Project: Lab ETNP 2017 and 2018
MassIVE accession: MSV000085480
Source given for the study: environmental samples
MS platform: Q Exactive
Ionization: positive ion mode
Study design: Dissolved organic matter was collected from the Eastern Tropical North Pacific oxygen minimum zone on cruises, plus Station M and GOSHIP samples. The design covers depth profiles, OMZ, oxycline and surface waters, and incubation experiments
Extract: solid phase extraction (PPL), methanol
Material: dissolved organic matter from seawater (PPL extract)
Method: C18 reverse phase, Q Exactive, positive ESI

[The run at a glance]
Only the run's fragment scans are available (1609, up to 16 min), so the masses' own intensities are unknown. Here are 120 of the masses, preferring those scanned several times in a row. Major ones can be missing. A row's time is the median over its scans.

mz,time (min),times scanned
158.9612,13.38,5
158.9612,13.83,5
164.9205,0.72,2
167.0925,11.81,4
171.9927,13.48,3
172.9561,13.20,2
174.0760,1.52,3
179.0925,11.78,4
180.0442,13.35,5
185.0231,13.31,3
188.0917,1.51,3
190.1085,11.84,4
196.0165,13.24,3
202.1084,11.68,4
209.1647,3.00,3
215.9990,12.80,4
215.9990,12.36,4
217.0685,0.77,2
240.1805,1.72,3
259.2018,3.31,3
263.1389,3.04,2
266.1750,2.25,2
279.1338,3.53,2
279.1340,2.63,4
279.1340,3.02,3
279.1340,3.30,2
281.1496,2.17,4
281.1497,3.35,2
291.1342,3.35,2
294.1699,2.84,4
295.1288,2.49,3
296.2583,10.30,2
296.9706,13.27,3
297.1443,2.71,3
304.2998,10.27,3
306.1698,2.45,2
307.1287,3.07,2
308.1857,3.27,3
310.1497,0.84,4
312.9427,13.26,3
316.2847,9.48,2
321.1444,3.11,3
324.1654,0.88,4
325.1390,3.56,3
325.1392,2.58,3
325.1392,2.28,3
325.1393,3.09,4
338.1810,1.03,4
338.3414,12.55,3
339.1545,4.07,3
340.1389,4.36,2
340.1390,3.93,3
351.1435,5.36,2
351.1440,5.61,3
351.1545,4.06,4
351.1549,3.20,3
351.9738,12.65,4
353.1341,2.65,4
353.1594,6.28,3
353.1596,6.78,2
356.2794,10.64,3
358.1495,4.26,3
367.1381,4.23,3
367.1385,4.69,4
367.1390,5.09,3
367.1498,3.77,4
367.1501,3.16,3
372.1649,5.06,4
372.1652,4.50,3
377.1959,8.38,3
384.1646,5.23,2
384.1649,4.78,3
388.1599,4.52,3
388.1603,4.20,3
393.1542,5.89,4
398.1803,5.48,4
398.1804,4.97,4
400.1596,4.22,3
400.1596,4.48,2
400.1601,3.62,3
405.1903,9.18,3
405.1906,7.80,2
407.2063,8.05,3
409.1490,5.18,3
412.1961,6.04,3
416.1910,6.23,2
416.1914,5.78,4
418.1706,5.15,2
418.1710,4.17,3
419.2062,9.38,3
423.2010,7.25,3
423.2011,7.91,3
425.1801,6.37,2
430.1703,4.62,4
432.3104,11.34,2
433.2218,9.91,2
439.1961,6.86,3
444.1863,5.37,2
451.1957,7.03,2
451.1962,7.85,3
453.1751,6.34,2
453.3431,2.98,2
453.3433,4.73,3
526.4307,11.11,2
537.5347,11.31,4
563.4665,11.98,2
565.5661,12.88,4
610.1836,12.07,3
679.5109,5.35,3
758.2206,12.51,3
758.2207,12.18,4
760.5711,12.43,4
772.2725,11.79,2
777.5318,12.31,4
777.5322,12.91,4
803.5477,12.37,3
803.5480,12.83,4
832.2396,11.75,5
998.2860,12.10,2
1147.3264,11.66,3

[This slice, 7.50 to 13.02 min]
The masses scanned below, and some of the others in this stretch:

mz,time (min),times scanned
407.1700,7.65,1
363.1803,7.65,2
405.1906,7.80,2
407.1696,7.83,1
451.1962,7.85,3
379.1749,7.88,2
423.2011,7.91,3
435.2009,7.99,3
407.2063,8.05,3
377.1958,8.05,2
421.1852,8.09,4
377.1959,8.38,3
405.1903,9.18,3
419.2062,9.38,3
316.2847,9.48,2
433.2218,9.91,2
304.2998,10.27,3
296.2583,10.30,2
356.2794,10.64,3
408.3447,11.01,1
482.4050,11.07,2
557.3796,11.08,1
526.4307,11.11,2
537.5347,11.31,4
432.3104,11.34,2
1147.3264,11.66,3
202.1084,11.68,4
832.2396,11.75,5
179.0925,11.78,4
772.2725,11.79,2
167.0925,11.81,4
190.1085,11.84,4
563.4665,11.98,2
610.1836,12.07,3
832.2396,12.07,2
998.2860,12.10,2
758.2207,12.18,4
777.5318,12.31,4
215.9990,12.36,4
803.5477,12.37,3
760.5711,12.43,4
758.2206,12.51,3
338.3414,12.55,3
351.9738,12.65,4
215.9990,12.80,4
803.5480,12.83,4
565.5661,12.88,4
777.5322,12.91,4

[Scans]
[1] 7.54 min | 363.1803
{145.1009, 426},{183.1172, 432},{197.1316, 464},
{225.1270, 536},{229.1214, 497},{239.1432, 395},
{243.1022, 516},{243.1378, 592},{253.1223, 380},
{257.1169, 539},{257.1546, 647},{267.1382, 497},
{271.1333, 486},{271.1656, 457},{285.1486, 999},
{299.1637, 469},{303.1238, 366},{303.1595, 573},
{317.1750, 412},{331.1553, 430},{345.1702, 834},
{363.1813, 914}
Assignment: Ion C20H27O6+, likely [M+H]+ of C20H26O6; structure open.
Assigned peaks:
  m/z 363.1813 C20H27O6+ precursor
  m/z 345.1702 C20H25O5+ (loss of H2O)
  m/z 317.1750 C19H25O4+ (loss of CH2O2)
  m/z 303.1595 C18H23O4+ (loss of C2H4O2)
  m/z 303.1238 C17H19O5+ (loss of C3H8O)
  m/z 299.1637 C19H23O3+ (loss of CH2O2 + H2O)
  m/z 285.1486 C18H21O3+ (loss of C2H6O3)
  m/z 271.1333 C17H19O3+ (loss of C3H8O3)
  m/z 267.1382 C18H19O2+
  m/z 257.1169 C16H17O3+ (loss of C4H10O3)
  m/z 253.1223 C17H17O2+
  m/z 243.1378 C16H19O2+ (loss of C4H8O4)
  m/z 243.1022 C15H15O3+ (loss of C5H12O3)
  m/z 239.1432 C17H19O+ (loss of C3H8O5)
  m/z 229.1214 C15H17O2+ (loss of C5H10O4)
  m/z 225.1270 C16H17O+ (loss of C4H10O5)
  m/z 197.1316 C15H17+ (loss of C5H10O6)
  m/z 183.1172 C14H15+ (loss of C6H12O6)
  m/z 145.1009 C11H13+

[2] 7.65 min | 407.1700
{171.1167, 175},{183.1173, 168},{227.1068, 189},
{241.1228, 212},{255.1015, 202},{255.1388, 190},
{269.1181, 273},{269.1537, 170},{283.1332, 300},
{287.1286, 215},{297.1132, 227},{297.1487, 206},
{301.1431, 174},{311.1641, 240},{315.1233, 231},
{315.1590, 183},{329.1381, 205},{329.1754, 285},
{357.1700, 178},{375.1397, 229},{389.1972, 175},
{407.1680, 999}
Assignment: Ion C21H27O8+, likely [M+H]+ of C21H26O8; structure open.
Assigned peaks:
  m/z 407.1680 C21H27O8+ precursor
  m/z 329.1754 C20H25O4+ (loss of CH2O4)
  m/z 329.1381 C19H21O5+ (loss of C2H6O3)
  m/z 315.1590 C19H23O4+ (loss of C2H4O4)
  m/z 315.1233 C18H19O5+ (loss of C3H8O3)
  m/z 311.1641 C20H23O3+ (loss of CH4O5)
  m/z 301.1431 C18H21O4+ (loss of C3H6O4)
  m/z 297.1487 C19H21O3+ (loss of C2H6O5)
  m/z 297.1132 C18H17O4+
  m/z 287.1286 C17H19O4+ (loss of C4H8O4)
  m/z 283.1332 C18H19O3+ (loss of C3H8O5)
  m/z 269.1537 C18H21O2+ (loss of C3H6O6)
  m/z 269.1181 C17H17O3+ (loss of C4H10O5)
  m/z 255.1388 C17H19O2+ (loss of C4H8O6)
  m/z 255.1015 C16H15O3+ (loss of C5H12O5)
  m/z 241.1228 C16H17O2+ (loss of C5H10O6)
  m/z 227.1068 C15H15O2+ (loss of C6H12O6)
  m/z 183.1173 C14H15+
  m/z 171.1167 C13H15+
Ranked candidates for C21H26O8 [M+H]+:
  18% Ailantinol A, COC(=O)C(C)C1CC(=O)OC2CC3C(C)=CC(=O)C(O)C3(C)C3C(=O)OCC213
  5% COC(=O)CC1C(C)C(=O)OC2CC3C(C)=CC(=O)C(O)C3(C)C3C(=O)OCC213
  77% other

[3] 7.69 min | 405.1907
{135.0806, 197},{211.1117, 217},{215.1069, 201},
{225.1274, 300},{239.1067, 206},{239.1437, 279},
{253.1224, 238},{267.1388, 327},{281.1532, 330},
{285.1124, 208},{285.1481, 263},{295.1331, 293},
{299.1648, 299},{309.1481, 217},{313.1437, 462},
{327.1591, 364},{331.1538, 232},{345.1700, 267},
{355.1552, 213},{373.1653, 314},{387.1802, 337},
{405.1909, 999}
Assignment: Ion C22H29O7+, likely [M+H]+ of C22H28O7; structure open.
Assigned peaks:
  m/z 405.1909 C22H29O7+ precursor
  m/z 387.1802 C22H27O6+ (loss of H2O)
  m/z 373.1653 C21H25O6+ (loss of CH4O)
  m/z 355.1552 C21H23O5+
  m/z 345.1700 C20H25O5+ (loss of C2H4O2)
  m/z 331.1538 C19H23O5+ (loss of C3H6O2)
  m/z 327.1591 C20H23O4+ (loss of C2H6O3)
  m/z 313.1437 C19H21O4+ (loss of C3H8O3)
  m/z 309.1481 C20H21O3+
  m/z 299.1648 C19H23O3+ (loss of C3H6O4)
  m/z 295.1331 C19H19O3+
  m/z 285.1481 C18H21O3+ (loss of C4H8O4)
  m/z 285.1124 C17H17O4+ (loss of C5H12O3)
  m/z 281.1532 C19H21O2+ (loss of C3H8O5)
  m/z 267.1388 C18H19O2+ (loss of C4H10O5)
  m/z 253.1224 C17H17O2+ (loss of C5H12O5)
  m/z 239.1437 C17H19O+ (loss of C5H10O6)
  m/z 239.1067 C16H15O2+ (loss of C6H14O5)
  m/z 225.1274 C16H17O+ (loss of C6H12O6)
  m/z 215.1069 C14H15O2+ (loss of C8H14O5)
  m/z 211.1117 C15H15O+ (loss of C7H14O6)
  m/z 135.0806 C9H11O+

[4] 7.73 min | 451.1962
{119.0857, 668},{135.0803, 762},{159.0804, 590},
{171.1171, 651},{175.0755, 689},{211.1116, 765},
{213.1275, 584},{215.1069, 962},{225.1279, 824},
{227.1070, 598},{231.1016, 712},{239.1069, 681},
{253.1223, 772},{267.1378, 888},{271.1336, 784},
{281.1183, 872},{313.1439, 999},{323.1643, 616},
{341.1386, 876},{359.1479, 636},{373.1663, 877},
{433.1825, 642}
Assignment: Tentative composition C23H31O9+.
Assigned peaks:
  m/z 359.1479 C20H23O6+ (loss of C3H8O3)
  m/z 341.1386 C20H21O5+
  m/z 323.1643 C21H23O3+
  m/z 313.1439 C19H21O4+ (loss of C4H10O5)
  m/z 271.1336 C17H19O3+ (loss of C6H12O6)
  m/z 267.1378 C18H19O2+ (loss of C5H12O7)
  m/z 253.1223 C17H17O2+ (loss of C6H14O7)
  m/z 239.1069 C16H15O2+
  m/z 231.1016 C14H15O3+
  m/z 227.1070 C15H15O2+
  m/z 225.1279 C16H17O+
  m/z 215.1069 C14H15O2+
  m/z 213.1275 C15H17O+
  m/z 211.1116 C15H15O+
  m/z 175.0755 C11H11O2+
  m/z 171.1171 C13H15+
  m/z 159.0804 C11H11O+
  m/z 135.0803 C9H11O+
  m/z 119.0857 C9H11+

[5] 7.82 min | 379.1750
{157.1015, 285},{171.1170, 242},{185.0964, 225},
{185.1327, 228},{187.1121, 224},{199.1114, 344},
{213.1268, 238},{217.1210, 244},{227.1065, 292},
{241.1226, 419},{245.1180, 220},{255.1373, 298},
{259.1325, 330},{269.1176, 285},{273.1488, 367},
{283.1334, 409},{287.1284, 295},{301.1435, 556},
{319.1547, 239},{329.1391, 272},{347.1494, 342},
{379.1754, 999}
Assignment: Ion C20H27O7+, likely [M+H]+ of C20H26O7; structure open.
Assigned peaks:
  m/z 379.1754 C20H27O7+ precursor
  m/z 347.1494 C19H23O6+ (loss of CH4O)
  m/z 329.1391 C19H21O5+
  m/z 319.1547 C18H23O5+ (loss of C2H4O2)
  m/z 301.1435 C18H21O4+ (loss of C2H6O3)
  m/z 287.1284 C17H19O4+ (loss of C3H8O3)
  m/z 283.1334 C18H19O3+
  m/z 273.1488 C17H21O3+ (loss of C3H6O4)
  m/z 269.1176 C17H17O3+
  m/z 259.1325 C16H19O3+ (loss of C4H8O4)
  m/z 255.1373 C17H19O2+ (loss of C3H8O5)
  m/z 245.1180 C15H17O3+ (loss of C5H10O4)
  m/z 241.1226 C16H17O2+ (loss of C4H10O5)
  m/z 227.1065 C15H15O2+ (loss of C5H12O5)
  m/z 213.1268 C15H17O+ (loss of C5H10O6)
  m/z 199.1114 C14H15O+ (loss of C6H12O6)
  m/z 187.1121 C13H15O+ (loss of C7H12O6)
  m/z 185.1327 C14H17+ (loss of C6H10O7)
  m/z 185.0964 C13H13O+ (loss of C7H14O6)
  m/z 171.1170 C13H15+
  m/z 157.1015 C12H13+

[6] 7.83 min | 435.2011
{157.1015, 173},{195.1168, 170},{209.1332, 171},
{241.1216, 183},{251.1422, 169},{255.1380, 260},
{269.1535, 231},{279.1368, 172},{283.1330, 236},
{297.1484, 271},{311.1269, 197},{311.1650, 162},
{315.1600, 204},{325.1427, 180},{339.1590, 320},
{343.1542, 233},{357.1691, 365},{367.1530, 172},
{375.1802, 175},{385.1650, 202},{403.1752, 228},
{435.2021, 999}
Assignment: Ion C23H31O8+, likely [M+H]+ of C23H30O8; structure open.
Assigned peaks:
  m/z 435.2021 C23H31O8+ precursor
  m/z 403.1752 C22H27O7+ (loss of CH4O)
  m/z 385.1650 C22H25O6+
  m/z 375.1802 C21H27O6+ (loss of C2H4O2)
  m/z 367.1530 C22H23O5+
  m/z 357.1691 C21H25O5+ (loss of C2H6O3)
  m/z 343.1542 C20H23O5+ (loss of C3H8O3)
  m/z 339.1590 C21H23O4+
  m/z 325.1427 C20H21O4+
  m/z 315.1600 C19H23O4+ (loss of C4H8O4)
  m/z 311.1650 C20H23O3+ (loss of C3H8O5)
  m/z 297.1484 C19H21O3+ (loss of C4H10O5)
  m/z 283.1330 C18H19O3+ (loss of C5H12O5)
  m/z 269.1535 C18H21O2+ (loss of C5H10O6)
  m/z 255.1380 C17H19O2+ (loss of C6H12O6)
  m/z 251.1422 C18H19O+ (loss of C5H12O7)
  m/z 241.1216 C16H17O2+ (loss of C7H14O6)
  m/z 209.1332 C16H17+
  m/z 195.1168 C15H15+
  m/z 157.1015 C12H13+

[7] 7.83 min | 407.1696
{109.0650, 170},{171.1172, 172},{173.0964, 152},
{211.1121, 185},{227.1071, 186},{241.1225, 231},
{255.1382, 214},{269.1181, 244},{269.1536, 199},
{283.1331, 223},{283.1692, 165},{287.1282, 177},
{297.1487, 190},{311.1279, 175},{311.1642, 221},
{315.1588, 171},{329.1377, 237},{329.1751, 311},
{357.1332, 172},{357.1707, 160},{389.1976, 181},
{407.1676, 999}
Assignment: Ion C21H27O8+, likely [M+H]+ of C21H26O8; structure open.
Assigned peaks:
  m/z 407.1676 C21H27O8+ precursor
  m/z 357.1332 C20H21O6+
  m/z 329.1751 C20H25O4+ (loss of CH2O4)
  m/z 329.1377 C19H21O5+ (loss of C2H6O3)
  m/z 315.1588 C19H23O4+ (loss of C2H4O4)
  m/z 311.1642 C20H23O3+ (loss of CH4O5)
  m/z 311.1279 C19H19O4+
  m/z 297.1487 C19H21O3+ (loss of C2H6O5)
  m/z 287.1282 C17H19O4+ (loss of C4H8O4)
  m/z 283.1692 C19H23O2+ (loss of C2H4O6)
  m/z 283.1331 C18H19O3+ (loss of C3H8O5)
  m/z 269.1536 C18H21O2+ (loss of C3H6O6)
  m/z 269.1181 C17H17O3+ (loss of C4H10O5)
  m/z 255.1382 C17H19O2+ (loss of C4H8O6)
  m/z 241.1225 C16H17O2+ (loss of C5H10O6)
  m/z 227.1071 C15H15O2+ (loss of C6H12O6)
  m/z 211.1121 C15H15O+ (loss of C6H12O7)
  m/z 173.0964 C12H13O+
  m/z 171.1172 C13H15+
  m/z 109.0650 C7H9O+

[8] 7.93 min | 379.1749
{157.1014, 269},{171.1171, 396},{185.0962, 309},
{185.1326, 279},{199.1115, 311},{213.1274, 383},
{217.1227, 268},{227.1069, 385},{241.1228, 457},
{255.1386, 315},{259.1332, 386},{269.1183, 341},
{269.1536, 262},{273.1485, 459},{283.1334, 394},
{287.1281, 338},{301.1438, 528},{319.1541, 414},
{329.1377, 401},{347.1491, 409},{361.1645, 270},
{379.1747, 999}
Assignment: Ion C20H27O7+, likely [M+H]+ of C20H26O7; structure open.
Assigned peaks:
  m/z 379.1747 C20H27O7+ precursor
  m/z 361.1645 C20H25O6+ (loss of H2O)
  m/z 347.1491 C19H23O6+ (loss of CH4O)
  m/z 329.1377 C19H21O5+
  m/z 319.1541 C18H23O5+ (loss of C2H4O2)
  m/z 301.1438 C18H21O4+ (loss of C2H6O3)
  m/z 287.1281 C17H19O4+ (loss of C3H8O3)
  m/z 283.1334 C18H19O3+
  m/z 273.1485 C17H21O3+ (loss of C3H6O4)
  m/z 269.1536 C18H21O2+ (loss of C2H6O5)
  m/z 259.1332 C16H19O3+ (loss of C4H8O4)
  m/z 255.1386 C17H19O2+ (loss of C3H8O5)
  m/z 241.1228 C16H17O2+ (loss of C4H10O5)
  m/z 227.1069 C15H15O2+ (loss of C5H12O5)
  m/z 217.1227 C14H17O2+ (loss of C6H10O5)
  m/z 213.1274 C15H17O+ (loss of C5H10O6)
  m/z 199.1115 C14H15O+ (loss of C6H12O6)
  m/z 185.1326 C14H17+ (loss of C6H10O7)
  m/z 185.0962 C13H13O+ (loss of C7H14O6)
  m/z 171.1171 C13H15+
  m/z 157.1014 C12H13+

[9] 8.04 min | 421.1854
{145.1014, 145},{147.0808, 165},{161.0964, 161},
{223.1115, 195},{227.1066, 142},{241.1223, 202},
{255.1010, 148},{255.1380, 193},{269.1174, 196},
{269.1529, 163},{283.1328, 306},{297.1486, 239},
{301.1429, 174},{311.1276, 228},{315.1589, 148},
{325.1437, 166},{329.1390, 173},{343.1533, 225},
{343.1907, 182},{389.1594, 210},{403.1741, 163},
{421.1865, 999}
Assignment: Ion C22H29O8+, likely [M+H]+ of C22H28O8; structure open.
Assigned peaks:
  m/z 421.1865 C22H29O8+ precursor
  m/z 403.1741 C22H27O7+ (loss of H2O)
  m/z 389.1594 C21H25O7+ (loss of CH4O)
  m/z 343.1907 C21H27O4+ (loss of CH2O4)
  m/z 343.1533 C20H23O5+ (loss of C2H6O3)
  m/z 329.1390 C19H21O5+ (loss of C3H8O3)
  m/z 325.1437 C20H21O4+
  m/z 315.1589 C19H23O4+ (loss of C3H6O4)
  m/z 311.1276 C19H19O4+
  m/z 301.1429 C18H21O4+ (loss of C4H8O4)
  m/z 297.1486 C19H21O3+ (loss of C3H8O5)
  m/z 283.1328 C18H19O3+ (loss of C4H10O5)
  m/z 269.1529 C18H21O2+ (loss of C4H8O6)
  m/z 269.1174 C17H17O3+ (loss of C5H12O5)
  m/z 255.1380 C17H19O2+ (loss of C5H10O6)
  m/z 255.1010 C16H15O3+ (loss of C6H14O5)
  m/z 241.1223 C16H17O2+ (loss of C6H12O6)
  m/z 227.1066 C15H15O2+ (loss of C7H14O6)
  m/z 223.1115 C16H15O+ (loss of C6H14O7)
  m/z 161.0964 C11H13O+
  m/z 147.0808 C10H11O+
  m/z 145.1014 C11H13+

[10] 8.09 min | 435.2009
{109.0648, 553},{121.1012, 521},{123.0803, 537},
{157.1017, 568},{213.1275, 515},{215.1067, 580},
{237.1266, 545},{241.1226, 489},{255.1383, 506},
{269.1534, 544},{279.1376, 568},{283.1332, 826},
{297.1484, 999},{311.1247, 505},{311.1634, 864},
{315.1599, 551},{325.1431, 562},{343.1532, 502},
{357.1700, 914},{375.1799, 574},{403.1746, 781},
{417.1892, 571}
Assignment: Ion C23H31O8+, likely [M+H]+ of C23H30O8; structure open.
Assigned peaks:
  m/z 403.1746 C22H27O7+ (loss of CH4O)
  m/z 375.1799 C21H27O6+ (loss of C2H4O2)
  m/z 357.1700 C21H25O5+ (loss of C2H6O3)
  m/z 343.1532 C20H23O5+ (loss of C3H8O3)
  m/z 325.1431 C20H21O4+
  m/z 315.1599 C19H23O4+ (loss of C4H8O4)
  m/z 311.1634 C20H23O3+ (loss of C3H8O5)
  m/z 297.1484 C19H21O3+ (loss of C4H10O5)
  m/z 283.1332 C18H19O3+ (loss of C5H12O5)
  m/z 269.1534 C18H21O2+ (loss of C5H10O6)
  m/z 255.1383 C17H19O2+ (loss of C6H12O6)
  m/z 241.1226 C16H17O2+ (loss of C7H14O6)
  m/z 237.1266 C17H17O+ (loss of C6H14O7)
  m/z 215.1067 C14H15O2+
  m/z 213.1275 C15H17O+
  m/z 157.1017 C12H13+
  m/z 123.0803 C8H11O+
  m/z 121.1012 C9H13+
  m/z 109.0648 C7H9O+

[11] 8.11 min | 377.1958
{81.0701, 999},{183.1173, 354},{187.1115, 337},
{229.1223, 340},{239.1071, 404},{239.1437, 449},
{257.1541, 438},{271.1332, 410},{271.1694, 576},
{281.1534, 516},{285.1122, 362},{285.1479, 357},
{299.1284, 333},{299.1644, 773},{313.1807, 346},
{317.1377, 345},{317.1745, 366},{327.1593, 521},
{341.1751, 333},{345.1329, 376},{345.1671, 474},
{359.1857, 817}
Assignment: Ion C21H29O6+, likely [M+H]+ of C21H28O6; structure open.
Assigned peaks:
  m/z 359.1857 C21H27O5+ (loss of H2O)
  m/z 341.1751 C21H25O4+ (loss of 2 H2O)
  m/z 327.1593 C20H23O4+
  m/z 317.1745 C19H25O4+ (loss of C2H4O2)
  m/z 317.1377 C18H21O5+ (loss of C3H8O)
  m/z 313.1807 C20H25O3+ (loss of CH2O2 + H2O)
  m/z 299.1644 C19H23O3+ (loss of C2H6O3)
  m/z 299.1284 C18H19O4+
  m/z 285.1479 C18H21O3+ (loss of C3H8O3)
  m/z 281.1534 C19H21O2+
  m/z 271.1694 C18H23O2+ (loss of C3H6O4)
  m/z 271.1332 C17H19O3+ (loss of C4H10O3)
  m/z 257.1541 C17H21O2+ (loss of C4H8O4)
  m/z 239.1437 C17H19O+ (loss of C4H10O5)
  m/z 229.1223 C15H17O2+ (loss of C6H12O4)
  m/z 187.1115 C13H15O+ (loss of C8H14O5)
  m/z 183.1173 C14H15+ (loss of C7H14O6)
  m/z 81.0701 C6H9+

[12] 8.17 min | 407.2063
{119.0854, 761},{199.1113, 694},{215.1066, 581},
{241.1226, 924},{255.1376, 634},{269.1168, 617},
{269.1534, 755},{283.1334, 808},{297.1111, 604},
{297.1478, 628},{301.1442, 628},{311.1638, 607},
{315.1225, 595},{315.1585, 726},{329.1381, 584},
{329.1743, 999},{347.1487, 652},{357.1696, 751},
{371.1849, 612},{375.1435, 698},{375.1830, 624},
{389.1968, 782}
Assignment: Ion C22H31O7+, likely [M+H]+ of C22H30O7; structure open.
Assigned peaks:
  m/z 389.1968 C22H29O6+ (loss of H2O)
  m/z 371.1849 C22H27O5+ (loss of 2 H2O)
  m/z 357.1696 C21H25O5+
  m/z 347.1487 C19H23O6+ (loss of C3H8O)
  m/z 329.1743 C20H25O4+ (loss of C2H6O3)
  m/z 329.1381 C19H21O5+
  m/z 315.1585 C19H23O4+ (loss of C3H8O3)
  m/z 311.1638 C20H23O3+
  m/z 301.1442 C18H21O4+ (loss of C4H10O3)
  m/z 297.1478 C19H21O3+
  m/z 269.1534 C18H21O2+ (loss of C4H10O5)
  m/z 255.1376 C17H19O2+ (loss of C5H12O5)
  m/z 241.1226 C16H17O2+ (loss of C6H14O5)
  m/z 215.1066 C14H15O2+ (loss of C8H16O5)
  m/z 199.1113 C14H15O+
  m/z 119.0854 C9H11+

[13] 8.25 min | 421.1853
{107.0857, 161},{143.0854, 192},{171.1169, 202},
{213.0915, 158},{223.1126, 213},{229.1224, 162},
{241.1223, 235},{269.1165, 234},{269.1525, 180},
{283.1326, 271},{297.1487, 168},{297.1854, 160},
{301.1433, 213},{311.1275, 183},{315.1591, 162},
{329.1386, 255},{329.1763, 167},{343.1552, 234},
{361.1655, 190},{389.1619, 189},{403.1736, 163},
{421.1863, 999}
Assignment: Ion C22H29O8+, likely [M+H]+ of C22H28O8; structure open.
Assigned peaks:
  m/z 421.1863 C22H29O8+ precursor
  m/z 403.1736 C22H27O7+ (loss of H2O)
  m/z 361.1655 C20H25O6+ (loss of C2H4O2)
  m/z 343.1552 C20H23O5+ (loss of C2H6O3)
  m/z 329.1386 C19H21O5+ (loss of C3H8O3)
  m/z 315.1591 C19H23O4+ (loss of C3H6O4)
  m/z 311.1275 C19H19O4+
  m/z 301.1433 C18H21O4+ (loss of C4H8O4)
  m/z 297.1854 C20H25O2+ (loss of C2H4O6)
  m/z 297.1487 C19H21O3+ (loss of C3H8O5)
  m/z 283.1326 C18H19O3+ (loss of C4H10O5)
  m/z 269.1165 C17H17O3+ (loss of C5H12O5)
  m/z 241.1223 C16H17O2+ (loss of C6H12O6)
  m/z 229.1224 C15H17O2+ (loss of C7H12O6)
  m/z 223.1126 C16H15O+ (loss of C6H14O7)
  m/z 213.0915 C14H13O2+
  m/z 171.1169 C13H15+
  m/z 143.0854 C11H11+
  m/z 107.0857 C8H11+

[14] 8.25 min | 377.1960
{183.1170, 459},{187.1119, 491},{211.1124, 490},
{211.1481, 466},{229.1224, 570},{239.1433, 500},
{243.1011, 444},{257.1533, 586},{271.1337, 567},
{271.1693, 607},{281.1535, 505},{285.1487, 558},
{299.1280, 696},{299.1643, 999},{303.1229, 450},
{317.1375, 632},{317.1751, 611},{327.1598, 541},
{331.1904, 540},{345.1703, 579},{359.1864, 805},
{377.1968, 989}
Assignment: Ion C21H29O6+, likely [M+H]+ of C21H28O6; structure open.
Assigned peaks:
  m/z 377.1968 C21H29O6+ precursor
  m/z 359.1864 C21H27O5+ (loss of H2O)
  m/z 345.1703 C20H25O5+ (loss of CH4O)
  m/z 331.1904 C20H27O4+ (loss of CH2O2)
  m/z 327.1598 C20H23O4+
  m/z 317.1751 C19H25O4+ (loss of C2H4O2)
  m/z 317.1375 C18H21O5+ (loss of C3H8O)
  m/z 303.1229 C17H19O5+ (loss of C4H10O)
  m/z 299.1643 C19H23O3+ (loss of C2H6O3)
  m/z 299.1280 C18H19O4+
  m/z 285.1487 C18H21O3+ (loss of C3H8O3)
  m/z 281.1535 C19H21O2+
  m/z 271.1693 C18H23O2+ (loss of C3H6O4)
  m/z 271.1337 C17H19O3+ (loss of C4H10O3)
  m/z 257.1533 C17H21O2+ (loss of C4H8O4)
  m/z 243.1011 C15H15O3+ (loss of C6H14O3)
  m/z 239.1433 C17H19O+ (loss of C4H10O5)
  m/z 229.1224 C15H17O2+ (loss of C6H12O4)
  m/z 211.1481 C16H19+ (loss of C5H10O6)
  m/z 211.1124 C15H15O+ (loss of C6H14O5)
  m/z 187.1119 C13H15O+ (loss of C8H14O5)
  m/z 183.1170 C14H15+ (loss of C7H14O6)

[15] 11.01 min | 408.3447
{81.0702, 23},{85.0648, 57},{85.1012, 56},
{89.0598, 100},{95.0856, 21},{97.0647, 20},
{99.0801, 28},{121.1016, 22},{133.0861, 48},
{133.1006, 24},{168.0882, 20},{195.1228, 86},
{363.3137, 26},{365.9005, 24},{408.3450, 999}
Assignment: Ion C23H47NNaO3+, likely [M+Na]+ of C23H47NO3; structure open. Likely class: Fatty Acyls. Another ion of the same compound would help confirm this.
Assigned peaks:
  m/z 408.3450 C23H47NNaO3+ precursor
  m/z 133.1006 C10H13+
  m/z 121.1016 C9H13+
  m/z 99.0801 C6H11O+
  m/z 97.0647 C6H9O+
  m/z 95.0856 C7H11+
  m/z 85.1012 C6H13+
  m/z 85.0648 C5H9O+
  m/z 81.0702 C6H9+

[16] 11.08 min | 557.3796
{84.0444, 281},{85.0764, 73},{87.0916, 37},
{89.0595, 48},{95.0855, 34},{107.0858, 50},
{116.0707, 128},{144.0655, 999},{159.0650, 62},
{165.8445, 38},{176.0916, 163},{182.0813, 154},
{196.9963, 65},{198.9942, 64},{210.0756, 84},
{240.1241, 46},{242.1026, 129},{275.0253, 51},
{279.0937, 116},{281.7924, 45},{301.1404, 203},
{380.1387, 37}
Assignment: By mass alone: 159.0650 C7H11O4+, 144.0655 C6H10NO3+, 116.0707 C5H10NO2+, 85.0764 C4H9N2+, 84.0444 C4H6NO+.

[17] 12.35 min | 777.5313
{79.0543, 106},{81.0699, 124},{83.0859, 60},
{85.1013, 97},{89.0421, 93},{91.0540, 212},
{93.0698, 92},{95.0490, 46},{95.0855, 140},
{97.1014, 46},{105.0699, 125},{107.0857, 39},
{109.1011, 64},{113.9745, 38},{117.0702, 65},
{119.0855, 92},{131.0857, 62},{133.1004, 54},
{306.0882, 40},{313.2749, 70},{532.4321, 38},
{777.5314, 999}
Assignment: By mass alone: 131.0857 C10H11+, 119.0855 C9H11+, 117.0702 C9H9+, 109.1011 C8H13+, 107.0857 C8H11+, 105.0699 C8H9+, 97.1014 C7H13+, 95.0855 C7H11+, 95.0490 C6H7O+, 93.0698 C7H9+, 91.0540 C7H7+, 85.1013 C6H13+, 83.0859 C6H11+, 81.0699 C6H9+, 79.0543 C6H7+.

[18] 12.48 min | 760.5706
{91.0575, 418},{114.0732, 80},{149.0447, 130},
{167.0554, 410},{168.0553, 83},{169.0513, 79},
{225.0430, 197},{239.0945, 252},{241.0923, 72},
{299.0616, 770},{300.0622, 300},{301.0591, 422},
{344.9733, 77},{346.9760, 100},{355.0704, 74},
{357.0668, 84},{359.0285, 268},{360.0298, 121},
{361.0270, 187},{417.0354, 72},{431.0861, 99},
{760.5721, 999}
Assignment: Reads as siloxane background ion.

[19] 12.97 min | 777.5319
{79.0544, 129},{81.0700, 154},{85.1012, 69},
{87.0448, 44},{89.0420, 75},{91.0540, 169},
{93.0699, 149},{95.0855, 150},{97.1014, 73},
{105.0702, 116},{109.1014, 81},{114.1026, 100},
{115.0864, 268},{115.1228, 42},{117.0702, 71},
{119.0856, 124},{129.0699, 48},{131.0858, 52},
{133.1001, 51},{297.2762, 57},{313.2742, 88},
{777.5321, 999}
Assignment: By mass alone: 131.0858 C10H11+, 129.0699 C10H9+, 119.0856 C9H11+, 117.0702 C9H9+, 115.1228 C6H15N2+, 115.0864 C5H11N2O+, 114.1026 C5H12N3+, 109.1014 C8H13+, 105.0702 C8H9+, 97.1014 C7H13+, 95.0855 C7H11+, 93.0699 C7H9+, 91.0540 C7H7+, 85.1012 C6H13+, 81.0700 C6H9+, 79.0544 C6H7+.

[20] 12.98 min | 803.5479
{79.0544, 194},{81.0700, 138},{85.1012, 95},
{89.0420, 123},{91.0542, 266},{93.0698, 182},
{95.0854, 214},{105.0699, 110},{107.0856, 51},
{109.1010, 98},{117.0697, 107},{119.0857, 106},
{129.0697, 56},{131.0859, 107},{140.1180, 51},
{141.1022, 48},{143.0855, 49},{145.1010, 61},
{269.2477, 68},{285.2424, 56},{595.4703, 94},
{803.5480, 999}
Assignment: By mass alone: 145.1010 C11H13+, 143.0855 C11H11+, 141.1022 C7H13N2O+, 140.1180 C7H14N3+, 131.0859 C10H11+, 129.0697 C10H9+, 119.0857 C9H11+, 117.0697 C9H9+, 109.1010 C8H13+, 107.0856 C8H11+, 105.0699 C8H9+, 95.0854 C7H11+, 93.0698 C7H9+, 91.0542 C7H7+, 85.1012 C6H13+, 81.0700 C6H9+, 79.0544 C6H7+.

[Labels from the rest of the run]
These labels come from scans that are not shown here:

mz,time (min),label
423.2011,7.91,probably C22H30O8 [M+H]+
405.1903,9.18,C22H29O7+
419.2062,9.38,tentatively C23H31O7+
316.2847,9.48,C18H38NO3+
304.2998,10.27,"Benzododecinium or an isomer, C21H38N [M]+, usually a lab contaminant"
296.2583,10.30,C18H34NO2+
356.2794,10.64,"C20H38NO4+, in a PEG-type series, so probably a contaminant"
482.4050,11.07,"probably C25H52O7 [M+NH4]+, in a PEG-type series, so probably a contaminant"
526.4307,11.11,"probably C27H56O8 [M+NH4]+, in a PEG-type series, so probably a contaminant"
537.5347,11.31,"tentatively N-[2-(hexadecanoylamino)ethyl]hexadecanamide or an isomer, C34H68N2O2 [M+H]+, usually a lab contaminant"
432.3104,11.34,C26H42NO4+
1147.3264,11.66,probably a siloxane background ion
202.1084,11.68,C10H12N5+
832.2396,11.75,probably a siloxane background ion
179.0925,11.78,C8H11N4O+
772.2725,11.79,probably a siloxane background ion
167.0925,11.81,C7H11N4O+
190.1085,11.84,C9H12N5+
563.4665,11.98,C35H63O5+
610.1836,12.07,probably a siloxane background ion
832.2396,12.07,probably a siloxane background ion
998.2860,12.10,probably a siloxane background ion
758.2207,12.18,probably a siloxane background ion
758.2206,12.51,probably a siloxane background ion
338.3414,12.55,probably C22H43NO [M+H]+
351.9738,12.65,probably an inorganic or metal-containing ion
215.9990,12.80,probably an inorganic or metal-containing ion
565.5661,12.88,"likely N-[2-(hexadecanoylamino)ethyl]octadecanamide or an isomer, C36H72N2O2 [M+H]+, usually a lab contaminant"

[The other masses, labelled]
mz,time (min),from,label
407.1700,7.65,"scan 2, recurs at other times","probably C21H26O8 [M+H]+ (perhaps background, or a peak's tail)"
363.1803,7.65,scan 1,probably C20H26O6 [M+H]+
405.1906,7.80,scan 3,probably C22H28O7 [M+H]+
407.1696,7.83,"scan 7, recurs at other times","probably C21H26O8 [M+H]+ (perhaps background, or a peak's tail)"
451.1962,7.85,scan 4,tentatively C23H31O9+
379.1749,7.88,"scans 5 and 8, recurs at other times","probably C20H26O7 [M+H]+ (perhaps background, or a peak's tail)"
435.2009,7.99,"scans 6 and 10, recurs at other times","probably C23H30O8 [M+H]+ (perhaps background, or a peak's tail)"
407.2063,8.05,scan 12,probably C22H30O7 [M+H]+
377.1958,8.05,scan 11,probably C21H28O6 [M+H]+
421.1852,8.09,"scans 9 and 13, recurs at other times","probably C22H28O8 [M+H]+ (perhaps background, or a peak's tail)"
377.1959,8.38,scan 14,probably C21H28O6 [M+H]+
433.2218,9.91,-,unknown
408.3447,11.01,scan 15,probably C23H47NO3 [M+Na]+
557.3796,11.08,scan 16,unknown
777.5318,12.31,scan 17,unknown
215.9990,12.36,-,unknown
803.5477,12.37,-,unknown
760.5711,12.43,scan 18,probably a siloxane background ion
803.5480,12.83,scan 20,unknown
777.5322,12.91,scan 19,unknown